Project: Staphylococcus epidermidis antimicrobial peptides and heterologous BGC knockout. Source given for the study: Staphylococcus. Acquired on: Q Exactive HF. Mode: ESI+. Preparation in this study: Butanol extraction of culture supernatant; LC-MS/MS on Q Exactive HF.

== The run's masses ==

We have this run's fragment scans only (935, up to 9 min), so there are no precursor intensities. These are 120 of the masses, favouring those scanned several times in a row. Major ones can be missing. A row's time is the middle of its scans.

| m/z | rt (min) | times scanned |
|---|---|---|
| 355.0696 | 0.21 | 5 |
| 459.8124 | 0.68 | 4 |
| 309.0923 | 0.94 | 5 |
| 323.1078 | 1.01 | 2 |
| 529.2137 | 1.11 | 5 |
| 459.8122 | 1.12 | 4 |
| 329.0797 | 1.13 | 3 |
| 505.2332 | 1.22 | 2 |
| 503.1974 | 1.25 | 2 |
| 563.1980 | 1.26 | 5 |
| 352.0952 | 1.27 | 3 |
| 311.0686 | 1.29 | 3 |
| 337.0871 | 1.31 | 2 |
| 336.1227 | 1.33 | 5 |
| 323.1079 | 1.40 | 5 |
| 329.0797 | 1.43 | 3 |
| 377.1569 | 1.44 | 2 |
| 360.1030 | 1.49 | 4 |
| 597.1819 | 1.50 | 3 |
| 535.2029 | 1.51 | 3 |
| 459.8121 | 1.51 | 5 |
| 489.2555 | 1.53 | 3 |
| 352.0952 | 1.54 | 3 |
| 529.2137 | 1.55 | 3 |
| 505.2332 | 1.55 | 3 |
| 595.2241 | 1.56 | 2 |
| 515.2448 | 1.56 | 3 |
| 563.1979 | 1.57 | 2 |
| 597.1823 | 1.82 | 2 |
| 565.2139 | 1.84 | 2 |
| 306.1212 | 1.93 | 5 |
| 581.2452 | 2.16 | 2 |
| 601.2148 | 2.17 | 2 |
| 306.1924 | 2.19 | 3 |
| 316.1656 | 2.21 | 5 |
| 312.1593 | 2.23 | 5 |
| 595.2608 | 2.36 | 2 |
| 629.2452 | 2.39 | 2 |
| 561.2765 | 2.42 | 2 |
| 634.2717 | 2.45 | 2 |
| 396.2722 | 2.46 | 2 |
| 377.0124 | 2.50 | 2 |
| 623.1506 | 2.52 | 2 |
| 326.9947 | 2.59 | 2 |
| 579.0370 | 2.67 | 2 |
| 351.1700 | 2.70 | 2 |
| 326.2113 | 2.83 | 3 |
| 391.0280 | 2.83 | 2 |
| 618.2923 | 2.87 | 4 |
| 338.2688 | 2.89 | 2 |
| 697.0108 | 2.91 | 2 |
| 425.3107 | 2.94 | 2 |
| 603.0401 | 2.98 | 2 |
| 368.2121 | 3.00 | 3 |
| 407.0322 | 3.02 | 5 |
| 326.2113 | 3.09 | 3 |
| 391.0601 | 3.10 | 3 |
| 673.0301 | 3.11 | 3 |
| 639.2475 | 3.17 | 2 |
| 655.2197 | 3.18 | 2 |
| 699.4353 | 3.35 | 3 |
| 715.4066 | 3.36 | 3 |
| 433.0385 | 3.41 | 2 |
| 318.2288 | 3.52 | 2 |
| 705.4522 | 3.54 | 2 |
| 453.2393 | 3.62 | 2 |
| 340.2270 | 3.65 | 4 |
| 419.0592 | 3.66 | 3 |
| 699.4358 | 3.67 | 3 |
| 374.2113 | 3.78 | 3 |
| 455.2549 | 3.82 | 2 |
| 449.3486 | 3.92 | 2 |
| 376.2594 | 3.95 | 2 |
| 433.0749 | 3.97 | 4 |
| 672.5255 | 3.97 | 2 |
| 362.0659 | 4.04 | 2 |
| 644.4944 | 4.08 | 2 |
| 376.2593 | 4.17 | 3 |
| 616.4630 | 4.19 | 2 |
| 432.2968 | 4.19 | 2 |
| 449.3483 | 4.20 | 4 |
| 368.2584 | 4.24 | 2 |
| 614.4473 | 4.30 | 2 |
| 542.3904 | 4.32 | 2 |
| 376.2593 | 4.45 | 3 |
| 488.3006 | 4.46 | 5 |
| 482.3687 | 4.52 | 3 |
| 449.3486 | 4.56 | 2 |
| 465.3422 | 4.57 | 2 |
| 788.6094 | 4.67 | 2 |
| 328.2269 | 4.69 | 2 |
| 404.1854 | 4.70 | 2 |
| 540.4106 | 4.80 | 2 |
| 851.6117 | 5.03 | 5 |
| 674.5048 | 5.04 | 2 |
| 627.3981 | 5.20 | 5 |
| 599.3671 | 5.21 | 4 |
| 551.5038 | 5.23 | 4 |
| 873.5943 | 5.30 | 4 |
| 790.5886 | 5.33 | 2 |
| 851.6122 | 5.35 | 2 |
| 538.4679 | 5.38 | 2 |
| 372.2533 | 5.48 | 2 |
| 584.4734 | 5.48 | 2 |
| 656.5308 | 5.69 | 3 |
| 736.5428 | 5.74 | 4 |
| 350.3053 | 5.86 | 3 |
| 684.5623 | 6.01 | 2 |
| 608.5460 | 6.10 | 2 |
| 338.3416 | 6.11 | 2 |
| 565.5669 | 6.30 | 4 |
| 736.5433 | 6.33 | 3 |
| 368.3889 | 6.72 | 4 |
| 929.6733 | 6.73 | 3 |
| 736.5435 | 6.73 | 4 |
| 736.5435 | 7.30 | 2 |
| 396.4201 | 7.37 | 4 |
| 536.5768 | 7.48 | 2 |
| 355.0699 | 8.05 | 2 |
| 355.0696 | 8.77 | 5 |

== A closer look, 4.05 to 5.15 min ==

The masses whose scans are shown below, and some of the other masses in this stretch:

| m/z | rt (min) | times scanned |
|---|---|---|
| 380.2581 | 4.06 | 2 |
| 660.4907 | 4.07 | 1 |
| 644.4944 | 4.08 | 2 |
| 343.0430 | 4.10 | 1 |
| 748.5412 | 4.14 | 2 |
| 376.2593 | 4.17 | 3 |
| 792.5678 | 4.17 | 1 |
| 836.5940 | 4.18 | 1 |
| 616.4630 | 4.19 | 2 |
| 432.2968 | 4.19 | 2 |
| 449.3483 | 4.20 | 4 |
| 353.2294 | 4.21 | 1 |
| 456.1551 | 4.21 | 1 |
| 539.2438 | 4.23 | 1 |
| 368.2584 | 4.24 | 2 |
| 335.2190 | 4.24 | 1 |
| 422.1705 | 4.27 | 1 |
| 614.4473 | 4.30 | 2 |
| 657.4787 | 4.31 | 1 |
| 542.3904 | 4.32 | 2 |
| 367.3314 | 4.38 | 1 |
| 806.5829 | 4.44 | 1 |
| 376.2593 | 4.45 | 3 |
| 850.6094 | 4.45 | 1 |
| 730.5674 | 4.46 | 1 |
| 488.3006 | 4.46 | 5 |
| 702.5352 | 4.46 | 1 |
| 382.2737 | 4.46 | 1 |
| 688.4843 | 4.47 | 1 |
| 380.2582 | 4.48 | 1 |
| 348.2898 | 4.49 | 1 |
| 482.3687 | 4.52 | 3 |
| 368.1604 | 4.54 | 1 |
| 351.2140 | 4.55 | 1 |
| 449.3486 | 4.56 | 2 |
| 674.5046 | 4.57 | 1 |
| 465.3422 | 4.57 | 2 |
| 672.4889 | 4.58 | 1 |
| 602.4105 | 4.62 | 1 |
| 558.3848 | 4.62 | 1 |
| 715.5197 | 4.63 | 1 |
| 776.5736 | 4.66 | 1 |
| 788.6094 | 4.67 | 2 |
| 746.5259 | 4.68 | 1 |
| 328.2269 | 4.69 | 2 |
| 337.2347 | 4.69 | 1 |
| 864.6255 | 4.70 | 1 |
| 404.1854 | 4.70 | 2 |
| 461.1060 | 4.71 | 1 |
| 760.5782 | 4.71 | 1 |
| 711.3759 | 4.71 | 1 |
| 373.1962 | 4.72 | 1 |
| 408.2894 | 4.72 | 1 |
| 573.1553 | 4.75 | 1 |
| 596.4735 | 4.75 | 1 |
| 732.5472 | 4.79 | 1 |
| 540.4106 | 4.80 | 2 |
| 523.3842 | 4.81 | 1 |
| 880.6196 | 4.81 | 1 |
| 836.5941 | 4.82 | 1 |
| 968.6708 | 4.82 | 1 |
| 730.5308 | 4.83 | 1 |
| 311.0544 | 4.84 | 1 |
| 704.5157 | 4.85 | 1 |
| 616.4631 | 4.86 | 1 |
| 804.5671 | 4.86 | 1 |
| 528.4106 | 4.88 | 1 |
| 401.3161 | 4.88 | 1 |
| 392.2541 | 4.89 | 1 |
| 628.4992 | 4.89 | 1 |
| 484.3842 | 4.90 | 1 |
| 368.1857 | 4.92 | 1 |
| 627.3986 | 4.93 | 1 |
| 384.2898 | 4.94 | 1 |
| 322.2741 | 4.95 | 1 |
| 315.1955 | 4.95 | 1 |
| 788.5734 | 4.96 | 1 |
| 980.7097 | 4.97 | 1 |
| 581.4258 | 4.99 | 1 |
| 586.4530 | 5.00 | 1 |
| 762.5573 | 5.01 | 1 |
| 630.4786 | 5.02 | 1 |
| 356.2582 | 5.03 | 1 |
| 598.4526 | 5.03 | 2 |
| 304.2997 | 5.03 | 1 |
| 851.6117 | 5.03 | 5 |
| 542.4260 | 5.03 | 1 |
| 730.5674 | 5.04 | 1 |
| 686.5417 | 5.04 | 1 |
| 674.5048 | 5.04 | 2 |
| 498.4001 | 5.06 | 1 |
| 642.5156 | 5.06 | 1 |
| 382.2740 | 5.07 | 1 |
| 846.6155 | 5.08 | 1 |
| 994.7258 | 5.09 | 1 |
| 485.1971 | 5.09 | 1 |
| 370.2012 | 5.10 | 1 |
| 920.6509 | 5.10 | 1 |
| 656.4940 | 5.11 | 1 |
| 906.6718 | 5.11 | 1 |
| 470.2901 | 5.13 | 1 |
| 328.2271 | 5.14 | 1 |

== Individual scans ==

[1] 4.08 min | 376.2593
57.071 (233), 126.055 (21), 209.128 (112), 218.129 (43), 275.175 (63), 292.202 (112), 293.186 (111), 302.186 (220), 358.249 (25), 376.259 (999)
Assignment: Likely CC(C)(C)C(=O)Nc1cc(NC(=O)C(C)(C)C)cc(NC(=O)C(C)(C)C)c1 (C21H33N3O3, [M+H]+). Class: Benzene and substituted derivatives.
Peaks:
  57.071 C4H9+ (piece *C(C)(C)C)
  126.055 C6H8NO2+
  209.128 C11H17N2O2+
  218.129 C12H16N3O+
  275.175 C16H23N2O2+ (piece *c1cc(NC(=O)C(C)(C)C)cc(NC(=O)C(C)(C)C)c1)
  292.202 C16H26N3O2+ (piece *Nc1cc(NC(=O)C(C)(C)C)cc(NC(=O)C(C)(C)C)c1)
  293.186 C16H25N2O3+ (loss of C5H9N)
  302.186 C17H24N3O2+ (loss of C4H10O)
  358.249 C21H32N3O2+ (loss of H2O)
  376.259 precursor
Chance of each structure for C21H33N3O3 [M+H]+:
  CC(C)(C)C(=O)Nc1cc(NC(=O)C(C)(C)C)cc(NC(=O)C(C)(C)C)c1, p=0.75
  other, p=0.25

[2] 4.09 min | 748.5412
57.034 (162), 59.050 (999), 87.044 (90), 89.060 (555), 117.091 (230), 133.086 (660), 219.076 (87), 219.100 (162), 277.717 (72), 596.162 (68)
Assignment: C36H78NO14+; most likely C36H74O14 as [M+NH4]+. No structure assigned.
Peaks:
  57.034 C3H5O+
  59.050 C3H7O+
  87.044 C4H7O2+
  89.060 C4H9O2+
  117.091 C6H13O2+
  133.086 C6H13O3+
Chance of each structure for C36H74O14 [M+NH4]+:
  CC(CO)OCC(C)OCC(C)OCC(C)OCC(C)OCC(C)OCC(C)OCC(C)OCC(C)OCC(C)OCCOCCOCCO (in silico), p=0.14
  OCCCOCCCOCCCOCCCOCC(COCCCOCCCOCCCOCCCO)OCCCOCCCOCCCO, p=0.03
  other, p=0.83

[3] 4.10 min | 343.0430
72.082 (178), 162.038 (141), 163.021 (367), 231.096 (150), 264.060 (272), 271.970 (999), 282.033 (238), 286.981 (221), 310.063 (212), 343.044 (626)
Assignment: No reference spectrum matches. Formula: undetermined. Neutral losses: C4H8 to 286.981.

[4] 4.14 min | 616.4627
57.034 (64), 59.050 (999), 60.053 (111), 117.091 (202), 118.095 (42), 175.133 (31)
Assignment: Likely PPG (10), CC(O)COC(C)COC(C)COC(C)COC(C)COC(C)COC(C)COC(C)COC(C)COC(C)CO (C30H62O11, [M+NH4]+). Class: Organooxygen compounds.
Peaks:
  57.034 C3H5O+
  59.050 C3H7O+
  117.091 C6H13O2+
Chance of each structure for C30H62O11 [M+NH4]+:
  PPG (10), CC(O)COC(C)COC(C)COC(C)COC(C)COC(C)COC(C)COC(C)COC(C)COC(C)CO, p=0.80
  CC(O)COC(C)COC(C)COC(C)COC(C)COCC(C)OCC(C)OCC(C)OCC(C)OCC(C)O, p=0.06
  other, p=0.14

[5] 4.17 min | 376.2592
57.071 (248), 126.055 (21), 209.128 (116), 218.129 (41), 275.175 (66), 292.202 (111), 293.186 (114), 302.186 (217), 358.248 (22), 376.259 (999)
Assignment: Likely CC(C)(C)C(=O)Nc1cc(NC(=O)C(C)(C)C)cc(NC(=O)C(C)(C)C)c1 (C21H33N3O3, [M+H]+). Class: Benzene and substituted derivatives.
Peaks:
  57.071 C4H9+ (piece *C(C)(C)C)
  126.055 C6H8NO2+
  209.128 C11H17N2O2+
  218.129 C12H16N3O+
  275.175 C16H23N2O2+ (piece *c1cc(NC(=O)C(C)(C)C)cc(NC(=O)C(C)(C)C)c1)
  292.202 C16H26N3O2+ (piece *Nc1cc(NC(=O)C(C)(C)C)cc(NC(=O)C(C)(C)C)c1)
  376.259 precursor
Chance of each structure for C21H33N3O3 [M+H]+:
  CC(C)(C)C(=O)Nc1cc(NC(=O)C(C)(C)C)cc(NC(=O)C(C)(C)C)c1, p=0.75
  other, p=0.25

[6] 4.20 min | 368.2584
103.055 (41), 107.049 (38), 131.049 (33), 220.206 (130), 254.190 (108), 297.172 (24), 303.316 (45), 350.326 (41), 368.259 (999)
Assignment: Ion formula probably C24H34NO2+.
Peaks:
  103.055 C8H7+
  107.049 C7H7O+
  131.049 C9H7O+
  220.206 C15H26N+
  254.190 C18H24N+
  368.259 precursor

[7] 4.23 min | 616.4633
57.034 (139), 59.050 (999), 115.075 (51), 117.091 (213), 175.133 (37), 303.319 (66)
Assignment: Likely PPG (10), CC(O)COC(C)COC(C)COC(C)COC(C)COC(C)COC(C)COC(C)COC(C)COC(C)CO (C30H62O11, [M+NH4]+). Class: Organooxygen compounds.
Peaks:
  57.034 C3H5O+
  59.050 C3H7O+
  115.075 C6H11O2+
  117.091 C6H13O2+
Chance of each structure for C30H62O11 [M+NH4]+:
  PPG (10), CC(O)COC(C)COC(C)COC(C)COC(C)COC(C)COC(C)COC(C)COC(C)COC(C)CO, p=0.81
  CC(O)COC(C)COC(C)COC(C)COC(C)COCC(C)OCC(C)OCC(C)OCC(C)OCC(C)O, p=0.06
  other, p=0.13

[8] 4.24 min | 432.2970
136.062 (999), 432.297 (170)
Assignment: Ion formula probably C23H38N5O3+.
Peaks:
  136.062 C5H6N5+
  432.297 precursor

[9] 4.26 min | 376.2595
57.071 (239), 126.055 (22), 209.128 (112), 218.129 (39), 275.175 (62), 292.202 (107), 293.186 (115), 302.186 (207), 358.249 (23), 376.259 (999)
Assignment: Likely CC(C)(C)C(=O)Nc1cc(NC(=O)C(C)(C)C)cc(NC(=O)C(C)(C)C)c1 (C21H33N3O3, [M+H]+). Class: Benzene and substituted derivatives.
Peaks:
  57.071 C4H9+ (piece *C(C)(C)C)
  126.055 C6H8NO2+
  209.128 C11H17N2O2+
  218.129 C12H16N3O+
  275.175 C16H23N2O2+ (piece *c1cc(NC(=O)C(C)(C)C)cc(NC(=O)C(C)(C)C)c1)
  292.202 C16H26N3O2+ (piece *Nc1cc(NC(=O)C(C)(C)C)cc(NC(=O)C(C)(C)C)c1)
  293.186 C16H25N2O3+ (loss of C5H9N)
  302.186 C17H24N3O2+ (loss of C4H10O)
  358.249 C21H32N3O2+ (loss of H2O)
  376.259 precursor
Chance of each structure for C21H33N3O3 [M+H]+:
  CC(C)(C)C(=O)Nc1cc(NC(=O)C(C)(C)C)cc(NC(=O)C(C)(C)C)c1, p=0.75
  other, p=0.25

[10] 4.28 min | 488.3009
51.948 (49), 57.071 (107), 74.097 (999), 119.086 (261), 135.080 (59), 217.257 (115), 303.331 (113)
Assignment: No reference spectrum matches. Tentative formulas, best first: C28H42NO6+, score 0.45. By mass alone: 119.086 C9H11+, 74.097 C4H12N+.

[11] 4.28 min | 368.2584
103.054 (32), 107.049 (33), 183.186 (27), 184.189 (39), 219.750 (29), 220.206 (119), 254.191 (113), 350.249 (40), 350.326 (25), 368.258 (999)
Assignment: Ion formula probably C24H34NO2+.
Peaks:
  103.054 C8H7+
  107.049 C7H7O+
  220.206 C15H26N+
  254.191 C18H24N+
  350.249 C24H32NO+ (loss of H2O)
  368.258 precursor

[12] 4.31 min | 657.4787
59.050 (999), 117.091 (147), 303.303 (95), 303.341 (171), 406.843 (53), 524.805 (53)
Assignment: Likely PPG (11), CC(O)COC(C)COC(C)COC(C)COC(C)COC(C)COC(C)COC(C)COC(C)COC(C)COC(C)CO (C33H68O12, [M+H]+). Class: Organooxygen compounds. A better scan would help confirm this.
Peaks:
  59.050 C3H7O+
  117.091 C6H13O2+
Chance of each structure for C33H68O12 [M+H]+:
  PPG (11), CC(O)COC(C)COC(C)COC(C)COC(C)COC(C)COC(C)COC(C)COC(C)COC(C)COC(C)CO, p=0.90
  other, p=0.10

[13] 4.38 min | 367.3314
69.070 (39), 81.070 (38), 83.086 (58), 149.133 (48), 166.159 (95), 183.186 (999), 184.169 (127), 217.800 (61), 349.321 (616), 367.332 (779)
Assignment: Likely 1,13-diazacyclotetracosane-2,14-dione, O=C1CCCCCCCCCCNC(=O)CCCCCCCCCCN1 (C22H42N2O2, [M+H]+). Class: Lactams.
Peaks:
  83.086 C6H11+
  149.133 C11H17+
  166.159 C11H20N+
  183.186 C11H23N2+
  184.169 C11H22NO+
  367.332 precursor
Chance of each structure for C22H42N2O2 [M+H]+:
  1,13-diazacyclotetracosane-2,14-dione, O=C1CCCCCCCCCCNC(=O)CCCCCCCCCCN1, p=0.76
  other, p=0.24

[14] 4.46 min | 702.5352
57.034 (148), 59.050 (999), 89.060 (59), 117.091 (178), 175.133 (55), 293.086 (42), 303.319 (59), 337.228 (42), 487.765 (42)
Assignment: Ion formula probably C35H76NO12+. Class: Organooxygen compounds.
Peaks:
  57.034 C3H5O+
  59.050 C3H7O+
  89.060 C4H9O2+
  117.091 C6H13O2+
  175.133 C9H19O3+

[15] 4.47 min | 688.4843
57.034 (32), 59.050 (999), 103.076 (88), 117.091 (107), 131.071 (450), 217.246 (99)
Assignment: C33H70NO13+; most likely C33H66O13 as [M+NH4]+. No structure assigned. Class: Organooxygen compounds.
Peaks:
  59.050 C3H7O+
  103.076 C5H11O2+
  117.091 C6H13O2+
  131.071 C6H11O3+
Chance of each structure for C33H66O13 [M+NH4]+:
  CC(O)COC(C)COC(C)COC(C)COC(C)COC(C)COC(C)COC(C)COC(C)COC(C)COC(C)C(=O)O (in silico), p=0.10
  CC(O)COC(C)COC(C)COC(C)COC(C)COC(C)COC(C)COC(C)COC(C)COC(C)COCCC(=O)O, p=0.08
  other, p=0.82

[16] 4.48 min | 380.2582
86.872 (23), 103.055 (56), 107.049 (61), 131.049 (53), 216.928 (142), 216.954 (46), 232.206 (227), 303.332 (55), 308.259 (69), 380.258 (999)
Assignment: Ion formula probably C25H34NO2+.
Peaks:
  103.055 C8H7+
  107.049 C7H7O+
  131.049 C9H7O+
  232.206 C16H26N+
  380.258 precursor
Chance of each structure for C25H33NO2 [M+H]+:
  CCN(CC)CCCCCCOc1ccc(C(=O)C=Cc2ccccc2)cc1, p=0.14
  other, p=0.86

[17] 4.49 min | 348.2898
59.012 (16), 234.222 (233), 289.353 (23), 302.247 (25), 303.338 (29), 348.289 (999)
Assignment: Ion formula C22H38NO2+; adduct and structure open.
Peaks:
  234.222 C16H28N+
  348.289 precursor

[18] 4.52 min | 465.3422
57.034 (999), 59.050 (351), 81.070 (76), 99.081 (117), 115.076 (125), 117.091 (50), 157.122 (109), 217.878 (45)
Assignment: Ion formula C24H49O8+; adduct and structure open. Class: Organooxygen compounds.
Peaks:
  57.034 C3H5O+
  59.050 C3H7O+
  81.070 C6H9+
  99.081 C6H11O+
  115.076 C6H11O2+
  117.091 C6H13O2+
  157.122 C9H17O2+

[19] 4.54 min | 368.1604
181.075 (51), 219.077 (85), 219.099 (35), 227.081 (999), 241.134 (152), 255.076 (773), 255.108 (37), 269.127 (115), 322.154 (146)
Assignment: C20H22N3O4+; most likely C20H21N3O4 as [M+H]+. No structure assigned.
Peaks:
  219.077 C11H11N2O3+
  227.081 C13H11N2O2+
  241.134 C15H17N2O+
  255.076 C14H11N2O3+
Chance of each structure for C20H21N3O4 [M+H]+:
  CC(=O)c1nc(C(=O)NC(CC(C)C)C(=O)O)cc2c1[nH]c1ccccc12 (in silico), p=0.09
  CCC(C)C(NC(=O)c1cc2c([nH]c3ccccc32)c(C(C)=O)n1)C(=O)O (in silico), p=0.03
  other, p=0.88

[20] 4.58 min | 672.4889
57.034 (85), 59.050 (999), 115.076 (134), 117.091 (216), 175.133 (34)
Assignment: C33H70NO12+; most likely C33H66O12 as [M+NH4]+. No structure assigned. Class: Organooxygen compounds.
Peaks:
  57.034 C3H5O+
  59.050 C3H7O+
  115.076 C6H11O2+
  117.091 C6H13O2+
Chance of each structure for C33H66O12 [M+NH4]+:
  CC(O)COC(C)COC(C)COC(C)COC(C)COC(C)COC(C)COC(C)COC(C)COC(C)COCC1CO1 (in silico), p=0.08
  CC(CO)OCC(C)OCC(C)OCC(C)OCC(C)OCC(C)OCC(C)OCC(C)OCC(C)OCC(C)OCC1CO1 (in silico), p=0.03
  other, p=0.89

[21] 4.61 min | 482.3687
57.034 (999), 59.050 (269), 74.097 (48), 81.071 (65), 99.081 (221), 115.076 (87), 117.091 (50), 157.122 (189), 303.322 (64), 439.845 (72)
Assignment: C24H52NO8+; most likely C24H48O8 as [M+NH4]+. No structure assigned. Class: Organooxygen compounds.
Peaks:
  57.034 C3H5O+
  59.050 C3H7O+
  81.071 C6H9+
  99.081 C6H11O+
  115.076 C6H11O2+
  117.091 C6H13O2+
  157.122 C9H17O2+
Chance of each structure for C24H48O8 [M+NH4]+:
  C=CCOCC(C)OCC(C)OCC(C)OCC(C)OCC(C)OCC(C)OCC(C)O (in silico), p=0.22
  other, p=0.78

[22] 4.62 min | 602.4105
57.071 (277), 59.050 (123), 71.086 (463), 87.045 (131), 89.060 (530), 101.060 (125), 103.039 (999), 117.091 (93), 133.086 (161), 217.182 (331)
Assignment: Ion formula C28H60NO12+; adduct and structure open.
Peaks:
  57.071 C4H9+
  59.050 C3H7O+
  71.086 C5H11+
  87.045 C4H7O2+
  89.060 C4H9O2+
  101.060 C5H9O2+
  103.039 C4H7O3+
  117.091 C6H13O2+
  133.086 C6H13O3+
  217.182 C15H23N+•

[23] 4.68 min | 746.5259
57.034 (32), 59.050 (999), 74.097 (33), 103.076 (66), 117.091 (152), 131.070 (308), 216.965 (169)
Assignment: C36H76NO14+; most likely C36H72O14 as [M+NH4]+. No structure assigned. Class: Organooxygen compounds.
Peaks:
  59.050 C3H7O+
  103.076 C5H11O2+
  117.091 C6H13O2+
  131.070 C6H11O3+
Chance of each structure for C36H72O14 [M+NH4]+:
  CC(O)COC(C)COC(C)COC(C)COC(C)COC(C)COC(C)COC(C)COC(C)COC(C)COC(C)COCCC(=O)O, p=0.15
  other, p=0.85

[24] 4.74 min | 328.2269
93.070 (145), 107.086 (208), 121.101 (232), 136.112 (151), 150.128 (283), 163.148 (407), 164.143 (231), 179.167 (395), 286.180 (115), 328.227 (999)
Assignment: C21H30NO2+; most likely C21H29NO2 as [M+H]+. No structure assigned. Class: Carboxylic acids and derivatives.
Peaks:
  93.070 C7H9+
  107.086 C8H11+
  121.101 C9H13+
  136.112 C9H14N+
  150.128 C10H16N+
  163.148 C12H19+
  164.143 C11H18N+
  286.180 C18H24NO2+ (loss of C3H6)
  328.227 precursor

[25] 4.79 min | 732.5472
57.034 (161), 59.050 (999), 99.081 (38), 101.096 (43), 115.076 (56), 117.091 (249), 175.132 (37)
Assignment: Best structure, with high confidence: PPG (12), CC(O)COC(C)COC(C)COC(C)COC(C)COC(C)COC(C)COC(C)COC(C)COC(C)COC(C)COC(C)CO (C36H74O13, [M+NH4]+).
Peaks:
  57.034 C3H5O+
  59.050 C3H7O+
  101.096 C6H13O+
  115.076 C6H11O2+
  117.091 C6H13O2+
Chance of each structure for C36H74O13 [M+NH4]+:
  PPG (12), CC(O)COC(C)COC(C)COC(C)COC(C)COC(C)COC(C)COC(C)COC(C)COC(C)COC(C)COC(C)CO, p=0.95
  other, p=0.05

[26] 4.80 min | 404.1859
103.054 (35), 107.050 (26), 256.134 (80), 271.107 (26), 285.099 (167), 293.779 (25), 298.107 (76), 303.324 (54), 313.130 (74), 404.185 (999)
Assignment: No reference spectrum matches. Formula: undetermined. By mass alone: 107.050 C7H7O+, 103.054 C8H7+.

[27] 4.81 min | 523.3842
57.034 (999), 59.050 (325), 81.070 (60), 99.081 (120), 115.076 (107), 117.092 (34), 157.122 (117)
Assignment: Ion formula C27H55O9+; adduct and structure open. Class: Organooxygen compounds.
Peaks:
  57.034 C3H5O+
  59.050 C3H7O+
  81.070 C6H9+
  99.081 C6H11O+
  115.076 C6H11O2+
  157.122 C9H17O2+

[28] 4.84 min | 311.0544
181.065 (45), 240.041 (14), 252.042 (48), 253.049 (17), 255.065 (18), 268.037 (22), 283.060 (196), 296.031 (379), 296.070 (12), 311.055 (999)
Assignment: C17H11O6+; most likely C17H10O6 as [M+H]+. No structure assigned.

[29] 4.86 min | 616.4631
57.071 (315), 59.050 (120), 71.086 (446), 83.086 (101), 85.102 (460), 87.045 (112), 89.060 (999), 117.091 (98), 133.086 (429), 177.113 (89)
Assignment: Level 3: related to the [M+NH4]+ ion of Polidocanol, CCCCCCCCCCCCOCCOCCOCCOCCOCCOCCOCCOCCOCCO, with +O (+15.9949 Da). Ion C30H66NO11+, neutral C30H62O11. Likely change: an extra oxygen (hydroxylated or oxidized form). The link is tentative.
Peaks:
  57.071 C4H9+
  59.050 C3H7O+
  71.086 C5H11+
  83.086 C6H11+
  85.102 C6H13+
  87.045 C4H7O2+
  89.060 C4H9O2+
  117.091 C6H13O2+
  133.086 C6H13O3+
  177.113 C8H17O4+

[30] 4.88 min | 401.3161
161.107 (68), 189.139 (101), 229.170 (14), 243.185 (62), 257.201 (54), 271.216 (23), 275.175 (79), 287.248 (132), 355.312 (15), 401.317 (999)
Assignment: C25H41N2O2+; most likely C25H40N2O2 as [M+H]+. No structure assigned.
Peaks:
  161.107 C10H13N2+
  189.139 C12H17N2+
  229.170 C15H21N2+
  257.201 C17H25N2+
  275.175 C16H23N2O2+
  287.248 C19H31N2+
  355.312 C24H39N2+ (loss of CH2O2)
  401.317 precursor

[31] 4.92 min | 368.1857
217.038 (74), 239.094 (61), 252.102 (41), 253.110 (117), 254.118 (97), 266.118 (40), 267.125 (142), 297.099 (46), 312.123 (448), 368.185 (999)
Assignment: Ion formula C22H26NO4+; adduct and structure open.
Peaks:
  217.038 C11H7NO4+•
  252.102 C16H14NO2+
  253.110 C16H15NO2+•
  254.118 C16H16NO2+
  266.118 C17H16NO2+
  267.125 C17H17NO2+•
  297.099 C17H15NO4+•
  312.123 C18H18NO4+ (loss of C4H8)
  368.185 precursor
Chance of each structure for C22H25NO4 [M+H]+:
  CC1(C)CCN2CCC(C)(C)c3c2c1cc1cc(C=CC(=O)O)c(=O)oc31, p=0.27
  other, p=0.73

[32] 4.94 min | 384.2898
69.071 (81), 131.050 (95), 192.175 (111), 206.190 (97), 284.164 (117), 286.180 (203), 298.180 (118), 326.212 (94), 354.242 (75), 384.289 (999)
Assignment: Ion formula C25H38NO2+; adduct and structure open.
Peaks:
  69.071 C5H9+
  131.050 C9H7O+
  192.175 C13H22N+
  206.190 C14H24N+
  284.164 C18H22NO2+
  286.180 C18H24NO2+ (loss of C7H14)
  298.180 C19H24NO2+ (loss of C6H14)
  326.212 C21H28NO2+ (loss of C4H10)
  384.289 precursor

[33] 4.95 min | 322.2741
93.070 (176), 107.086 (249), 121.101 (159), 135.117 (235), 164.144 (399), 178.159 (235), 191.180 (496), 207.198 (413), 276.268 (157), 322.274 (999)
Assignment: C20H36NO2+; most likely C20H35NO2 as [M+H]+. No structure assigned. Class: Carboxylic acids and derivatives.
Peaks:
  93.070 C7H9+
  107.086 C8H11+
  121.101 C9H13+
  135.117 C10H15+
  164.144 C11H18N+
  178.159 C12H20N+
  191.180 C14H23+
  322.274 precursor

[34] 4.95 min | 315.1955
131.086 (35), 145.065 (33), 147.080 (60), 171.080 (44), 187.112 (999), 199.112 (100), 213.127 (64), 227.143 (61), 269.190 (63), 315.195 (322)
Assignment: Level 2: 1,4a-dimethyl-9-oxo-7-propan-2-yl-3,4,10,10a-tetrahydro-2H-phenanthrene-1-carboxylic acid | C20H26O3 | [M+H]+ | CC(C)c1ccc2c(c1)C(=O)CC1C(C)(C(=O)O)CCCC21C.
Peaks:
  131.086 C10H11+
  145.065 C10H9O+
  147.080 C10H11O+
  171.080 C12H11O+
  187.112 C13H15O+
  199.112 C14H15O+
  213.127 C15H17O+
  227.143 C16H19O+ (loss of C4H8O2)
  315.195 precursor

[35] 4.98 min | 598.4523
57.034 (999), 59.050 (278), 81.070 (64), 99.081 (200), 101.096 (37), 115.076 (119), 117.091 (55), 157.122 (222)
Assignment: C30H64NO10+; most likely C30H60O10 as [M+NH4]+. No structure assigned.
Peaks:
  57.034 C3H5O+
  59.050 C3H7O+
  81.070 C6H9+
  99.081 C6H11O+
  115.076 C6H11O2+
  117.091 C6H13O2+
  157.122 C9H17O2+
Chance of each structure for C30H60O10 [M+NH4]+:
  C=CCOCC(C)OCC(C)OCC(C)OCC(C)OCC(C)OCC(C)OCC(C)OCC(C)OCC(C)O (in silico), p=0.18
  C=CCOC(C)COC(C)COC(C)COC(C)COC(C)COC(C)COC(C)COC(C)COC(C)CO (in silico), p=0.05
  other, p=0.77

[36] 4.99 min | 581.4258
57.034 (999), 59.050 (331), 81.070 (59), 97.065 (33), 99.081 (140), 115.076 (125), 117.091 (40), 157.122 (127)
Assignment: Appears at about the same time as scan 35, and the two masses fit one molecule, C30H60O10, as [M+NH4]+ there and [M+H]+ here. That would make the ion C30H61O10+.
Peaks:
  57.034 C3H5O+
  59.050 C3H7O+
  81.070 C6H9+
  99.081 C6H11O+
  115.076 C6H11O2+
  157.122 C9H17O2+

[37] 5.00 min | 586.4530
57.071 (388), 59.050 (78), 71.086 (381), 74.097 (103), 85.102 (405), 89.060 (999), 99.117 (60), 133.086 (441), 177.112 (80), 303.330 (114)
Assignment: Ion formula C29H64NO10+; adduct and structure open. Class: Organooxygen compounds.
Peaks:
  57.071 C4H9+
  59.050 C3H7O+
  71.086 C5H11+
  85.102 C6H13+
  89.060 C4H9O2+
  99.117 C7H15+
  133.086 C6H13O3+
  177.112 C8H17O4+

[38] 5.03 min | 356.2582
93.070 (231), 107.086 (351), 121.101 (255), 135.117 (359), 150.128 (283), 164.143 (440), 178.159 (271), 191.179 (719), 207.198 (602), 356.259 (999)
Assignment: Ion formula C23H34NO2+; adduct and structure open.
Peaks:
  93.070 C7H9+
  107.086 C8H11+
  121.101 C9H13+
  135.117 C10H15+
  150.128 C10H16N+
  164.143 C11H18N+
  178.159 C12H20N+
  191.179 C14H23+
  356.259 precursor

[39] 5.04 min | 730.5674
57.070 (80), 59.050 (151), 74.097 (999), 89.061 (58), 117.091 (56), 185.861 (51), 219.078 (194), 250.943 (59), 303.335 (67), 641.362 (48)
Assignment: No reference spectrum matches. Formula: undetermined. By mass alone: 117.091 C6H13O2+, 74.097 C4H12N+, 59.050 C3H7O+, 57.070 C4H9+.

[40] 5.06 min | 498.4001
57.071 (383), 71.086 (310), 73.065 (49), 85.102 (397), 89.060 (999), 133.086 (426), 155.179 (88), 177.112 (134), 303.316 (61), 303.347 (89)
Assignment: [M+NH4]+ of C25H52O8; a weak lead is CCCCCCCCCCCOCCOCCOCCOCCOCCOCCOCCO or something close to it. Class: Organooxygen compounds.
Peaks:
  57.071 C4H9+
  71.086 C5H11+
  73.065 C4H9O+
  85.102 C6H13+
  89.060 C4H9O2+
  133.086 C6H13O3+
  155.179 C11H23+
  177.112 C8H17O4+

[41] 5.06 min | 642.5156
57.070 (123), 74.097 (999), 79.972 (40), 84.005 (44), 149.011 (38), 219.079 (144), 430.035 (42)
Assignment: Ion formula C33H72NO10+; adduct and structure open. A better scan would help confirm this.
Peaks:
  57.070 C4H9+

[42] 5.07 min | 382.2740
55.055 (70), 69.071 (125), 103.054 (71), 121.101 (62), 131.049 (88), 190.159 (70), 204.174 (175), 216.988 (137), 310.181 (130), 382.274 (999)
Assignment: Ion formula C25H36NO2+; adduct and structure open.
Peaks:
  55.055 C4H7+
  69.071 C5H9+
  103.054 C8H7+
  121.101 C9H13+
  131.049 C9H7O+
  190.159 C13H20N+
  204.174 C14H22N+
  310.181 C20H24NO2+ (loss of C5H12)
  382.274 precursor

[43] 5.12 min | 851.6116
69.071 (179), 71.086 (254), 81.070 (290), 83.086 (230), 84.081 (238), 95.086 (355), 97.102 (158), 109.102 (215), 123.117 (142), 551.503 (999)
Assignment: C44H88N2O11P+; most likely C44H87N2O11P as [M+H]+. No structure assigned. Class: Glycerophospholipids.
Peaks:
  69.071 C5H9+
  71.086 C5H11+
  81.070 C6H9+
  83.086 C6H11+
  84.081 C5H10N+
  95.086 C7H11+
  97.102 C7H13+
  109.102 C8H13+
  123.117 C9H15+
  551.503 C35H67O4+
Chance of each structure for C44H87N2O11P [M+H]+:
  CCC(C)CCCCCCCCCCCCC(=O)OCC(COP(=O)(O)OCC(O)COC(=O)C(N)CCCCN)OC(=O)CCCCCCCCCCC(C)CC, p=0.29
  CCCCCCCCCCCCCCCC(=O)OCC(COP(=O)(O)OCC(O)COC(=O)C(N)CCCCN)OC(=O)CCCCCCCCCCCCCCC, p=0.17
  CCCCCCCCCCCCCCCCC(=O)OCC(COP(=O)(O)OCC(O)COC(=O)C(N)CCCCN)OC(=O)CCCCCCCCCCCCCC, p=0.13
  other, p=0.41

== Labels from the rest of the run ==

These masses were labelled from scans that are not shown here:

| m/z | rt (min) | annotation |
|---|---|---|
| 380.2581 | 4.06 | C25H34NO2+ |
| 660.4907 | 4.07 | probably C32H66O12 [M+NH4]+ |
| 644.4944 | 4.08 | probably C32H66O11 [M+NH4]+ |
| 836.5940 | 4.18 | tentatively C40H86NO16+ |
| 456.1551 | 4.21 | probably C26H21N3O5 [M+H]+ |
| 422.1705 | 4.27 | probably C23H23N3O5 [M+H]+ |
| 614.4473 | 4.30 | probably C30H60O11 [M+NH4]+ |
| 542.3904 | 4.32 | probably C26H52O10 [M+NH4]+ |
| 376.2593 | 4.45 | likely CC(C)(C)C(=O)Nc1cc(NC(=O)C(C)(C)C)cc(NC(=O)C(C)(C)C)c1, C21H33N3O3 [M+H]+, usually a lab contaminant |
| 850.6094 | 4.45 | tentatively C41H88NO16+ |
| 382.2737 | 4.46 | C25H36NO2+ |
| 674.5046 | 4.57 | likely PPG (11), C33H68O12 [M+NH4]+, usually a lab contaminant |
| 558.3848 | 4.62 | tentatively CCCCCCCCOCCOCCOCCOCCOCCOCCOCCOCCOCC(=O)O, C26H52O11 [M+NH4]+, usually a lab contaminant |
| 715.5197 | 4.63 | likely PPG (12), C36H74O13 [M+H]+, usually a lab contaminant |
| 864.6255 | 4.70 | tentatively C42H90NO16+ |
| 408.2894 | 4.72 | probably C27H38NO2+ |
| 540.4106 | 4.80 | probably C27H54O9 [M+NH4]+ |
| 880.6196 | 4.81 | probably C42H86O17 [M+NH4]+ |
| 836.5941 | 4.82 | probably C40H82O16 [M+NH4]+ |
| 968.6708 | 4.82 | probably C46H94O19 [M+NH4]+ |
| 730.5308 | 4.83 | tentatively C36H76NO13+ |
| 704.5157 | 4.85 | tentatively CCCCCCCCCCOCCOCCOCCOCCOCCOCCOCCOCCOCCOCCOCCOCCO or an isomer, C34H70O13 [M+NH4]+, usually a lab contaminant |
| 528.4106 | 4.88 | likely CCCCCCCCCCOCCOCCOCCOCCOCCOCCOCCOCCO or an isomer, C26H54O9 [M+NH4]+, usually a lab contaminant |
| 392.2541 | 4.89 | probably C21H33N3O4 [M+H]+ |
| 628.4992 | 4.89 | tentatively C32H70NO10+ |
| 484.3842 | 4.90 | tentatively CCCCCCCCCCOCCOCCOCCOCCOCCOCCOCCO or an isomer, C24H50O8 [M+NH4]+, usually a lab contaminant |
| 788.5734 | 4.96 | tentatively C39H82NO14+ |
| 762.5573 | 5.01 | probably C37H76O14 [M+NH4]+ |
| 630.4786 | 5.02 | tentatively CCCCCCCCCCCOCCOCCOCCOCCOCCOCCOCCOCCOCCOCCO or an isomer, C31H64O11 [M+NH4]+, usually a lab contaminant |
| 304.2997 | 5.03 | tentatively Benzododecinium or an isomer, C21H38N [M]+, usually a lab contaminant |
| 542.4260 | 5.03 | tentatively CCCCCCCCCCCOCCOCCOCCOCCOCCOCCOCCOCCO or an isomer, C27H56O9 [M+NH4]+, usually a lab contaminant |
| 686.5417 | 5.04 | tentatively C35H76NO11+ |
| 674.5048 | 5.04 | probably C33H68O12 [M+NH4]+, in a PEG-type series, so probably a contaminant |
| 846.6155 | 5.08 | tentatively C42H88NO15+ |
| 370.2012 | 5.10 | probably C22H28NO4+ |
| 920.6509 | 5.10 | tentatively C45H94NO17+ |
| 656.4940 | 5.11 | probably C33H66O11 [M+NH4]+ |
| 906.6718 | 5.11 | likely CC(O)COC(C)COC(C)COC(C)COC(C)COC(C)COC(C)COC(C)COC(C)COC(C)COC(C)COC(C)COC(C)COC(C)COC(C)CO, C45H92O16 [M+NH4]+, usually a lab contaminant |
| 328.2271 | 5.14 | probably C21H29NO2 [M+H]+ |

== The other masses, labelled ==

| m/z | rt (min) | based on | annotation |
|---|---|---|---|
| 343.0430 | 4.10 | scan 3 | unlabelled |
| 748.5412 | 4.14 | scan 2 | probably C36H74O14 [M+NH4]+ |
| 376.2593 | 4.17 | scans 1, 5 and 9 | likely CC(C)(C)C(=O)Nc1cc(NC(=O)C(C)(C)C)cc(NC(=O)C(C)(C)C)c1, C21H33N3O3 [M+H]+, usually a lab contaminant |
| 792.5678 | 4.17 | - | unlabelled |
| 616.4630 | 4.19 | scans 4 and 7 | likely PPG (10), C30H62O11 [M+NH4]+, usually a lab contaminant |
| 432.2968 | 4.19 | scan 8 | tentatively C23H38N5O3+ |
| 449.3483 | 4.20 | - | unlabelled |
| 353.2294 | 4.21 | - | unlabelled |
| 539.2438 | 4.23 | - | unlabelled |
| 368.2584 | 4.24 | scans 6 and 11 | tentatively C24H34NO2+ |
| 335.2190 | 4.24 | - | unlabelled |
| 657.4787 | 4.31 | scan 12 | likely PPG (11), C33H68O12 [M+H]+, usually a lab contaminant |
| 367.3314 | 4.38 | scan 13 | likely 1,13-diazacyclotetracosane-2,14-dione, C22H42N2O2 [M+H]+, usually a lab contaminant |
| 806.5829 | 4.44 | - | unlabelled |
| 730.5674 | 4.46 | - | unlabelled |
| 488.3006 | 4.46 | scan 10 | unlabelled |
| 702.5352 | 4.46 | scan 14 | tentatively C35H76NO12+ |
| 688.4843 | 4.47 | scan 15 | probably C33H66O13 [M+NH4]+ |
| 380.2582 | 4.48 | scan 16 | tentatively C25H34NO2+ |
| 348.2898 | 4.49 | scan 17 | C22H38NO2+ |
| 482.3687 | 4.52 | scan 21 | probably C24H48O8 [M+NH4]+ |
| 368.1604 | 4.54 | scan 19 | probably C20H21N3O4 [M+H]+ |
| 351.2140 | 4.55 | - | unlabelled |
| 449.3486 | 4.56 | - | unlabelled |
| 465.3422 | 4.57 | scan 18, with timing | probably [M+H]+ of the molecule that gives 482.3687 (C24H48O8) |
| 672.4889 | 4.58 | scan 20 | probably C33H66O12 [M+NH4]+ |
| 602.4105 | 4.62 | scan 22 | C28H60NO12+ |
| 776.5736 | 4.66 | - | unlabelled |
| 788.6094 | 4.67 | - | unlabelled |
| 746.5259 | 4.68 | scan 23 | probably C36H72O14 [M+NH4]+ |
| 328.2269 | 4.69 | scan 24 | probably C21H29NO2 [M+H]+ |
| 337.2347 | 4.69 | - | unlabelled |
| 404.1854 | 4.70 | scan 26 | unlabelled |
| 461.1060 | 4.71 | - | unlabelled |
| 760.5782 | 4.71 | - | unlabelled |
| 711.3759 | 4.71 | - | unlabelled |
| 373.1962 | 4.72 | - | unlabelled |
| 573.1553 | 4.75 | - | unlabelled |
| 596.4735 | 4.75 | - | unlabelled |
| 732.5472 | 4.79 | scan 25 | PPG (12), C36H74O13 [M+NH4]+, usually a lab contaminant |
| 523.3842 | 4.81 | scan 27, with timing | probably [M+H]+ of the molecule that gives 540.4106 (C27H54O9) |
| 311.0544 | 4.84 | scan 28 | probably C17H10O6 [M+H]+ |
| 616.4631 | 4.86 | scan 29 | probably C30H62O11 [M+NH4]+ |
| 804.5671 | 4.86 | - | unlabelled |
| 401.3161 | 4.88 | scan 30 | probably C25H40N2O2 [M+H]+ |
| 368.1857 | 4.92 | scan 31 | C22H26NO4+ |
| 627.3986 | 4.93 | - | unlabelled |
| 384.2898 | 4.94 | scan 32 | C25H38NO2+ |
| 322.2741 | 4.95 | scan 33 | probably C20H35NO2 [M+H]+ |
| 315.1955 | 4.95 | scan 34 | putatively 1,4a-dimethyl-9-oxo-7-propan-2-yl-3,4,10,10a-tetrahydro-2H-phenanthrene-1-carboxylic acid, C20H26O3 [M+H]+ |
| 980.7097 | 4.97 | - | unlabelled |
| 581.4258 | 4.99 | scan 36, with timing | probably [M+H]+ of the molecule that gives 598.4526 (C30H60O10) |
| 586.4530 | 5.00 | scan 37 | C29H64NO10+, in a PEG-type series, so probably a contaminant |
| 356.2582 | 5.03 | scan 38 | C23H34NO2+ |
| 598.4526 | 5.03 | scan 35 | probably C30H60O10 [M+NH4]+ |
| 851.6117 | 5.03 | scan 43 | probably C44H87N2O11P [M+H]+ |
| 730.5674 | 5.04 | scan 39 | unlabelled |
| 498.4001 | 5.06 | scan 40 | tentatively CCCCCCCCCCCOCCOCCOCCOCCOCCOCCOCCO or an isomer, C25H52O8 [M+NH4]+, usually a lab contaminant |
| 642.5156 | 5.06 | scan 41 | probably C33H72NO10+ |
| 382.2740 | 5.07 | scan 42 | C25H36NO2+ |
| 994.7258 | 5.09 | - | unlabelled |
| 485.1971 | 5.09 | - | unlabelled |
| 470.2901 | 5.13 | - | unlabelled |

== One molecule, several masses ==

- At 4.52 min, 2 masses probably come from one molecule, C24H48O8: 482.3687 [M+NH4]+ and 465.3422 [M+H]+.
- At 4.80 min, 2 masses probably come from one molecule, C27H54O9: 540.4106 [M+NH4]+ and 523.3842 [M+H]+.
- At 5.03 min, 2 masses probably come from one molecule, C30H60O10: 598.4526 [M+NH4]+ and 581.4258 [M+H]+.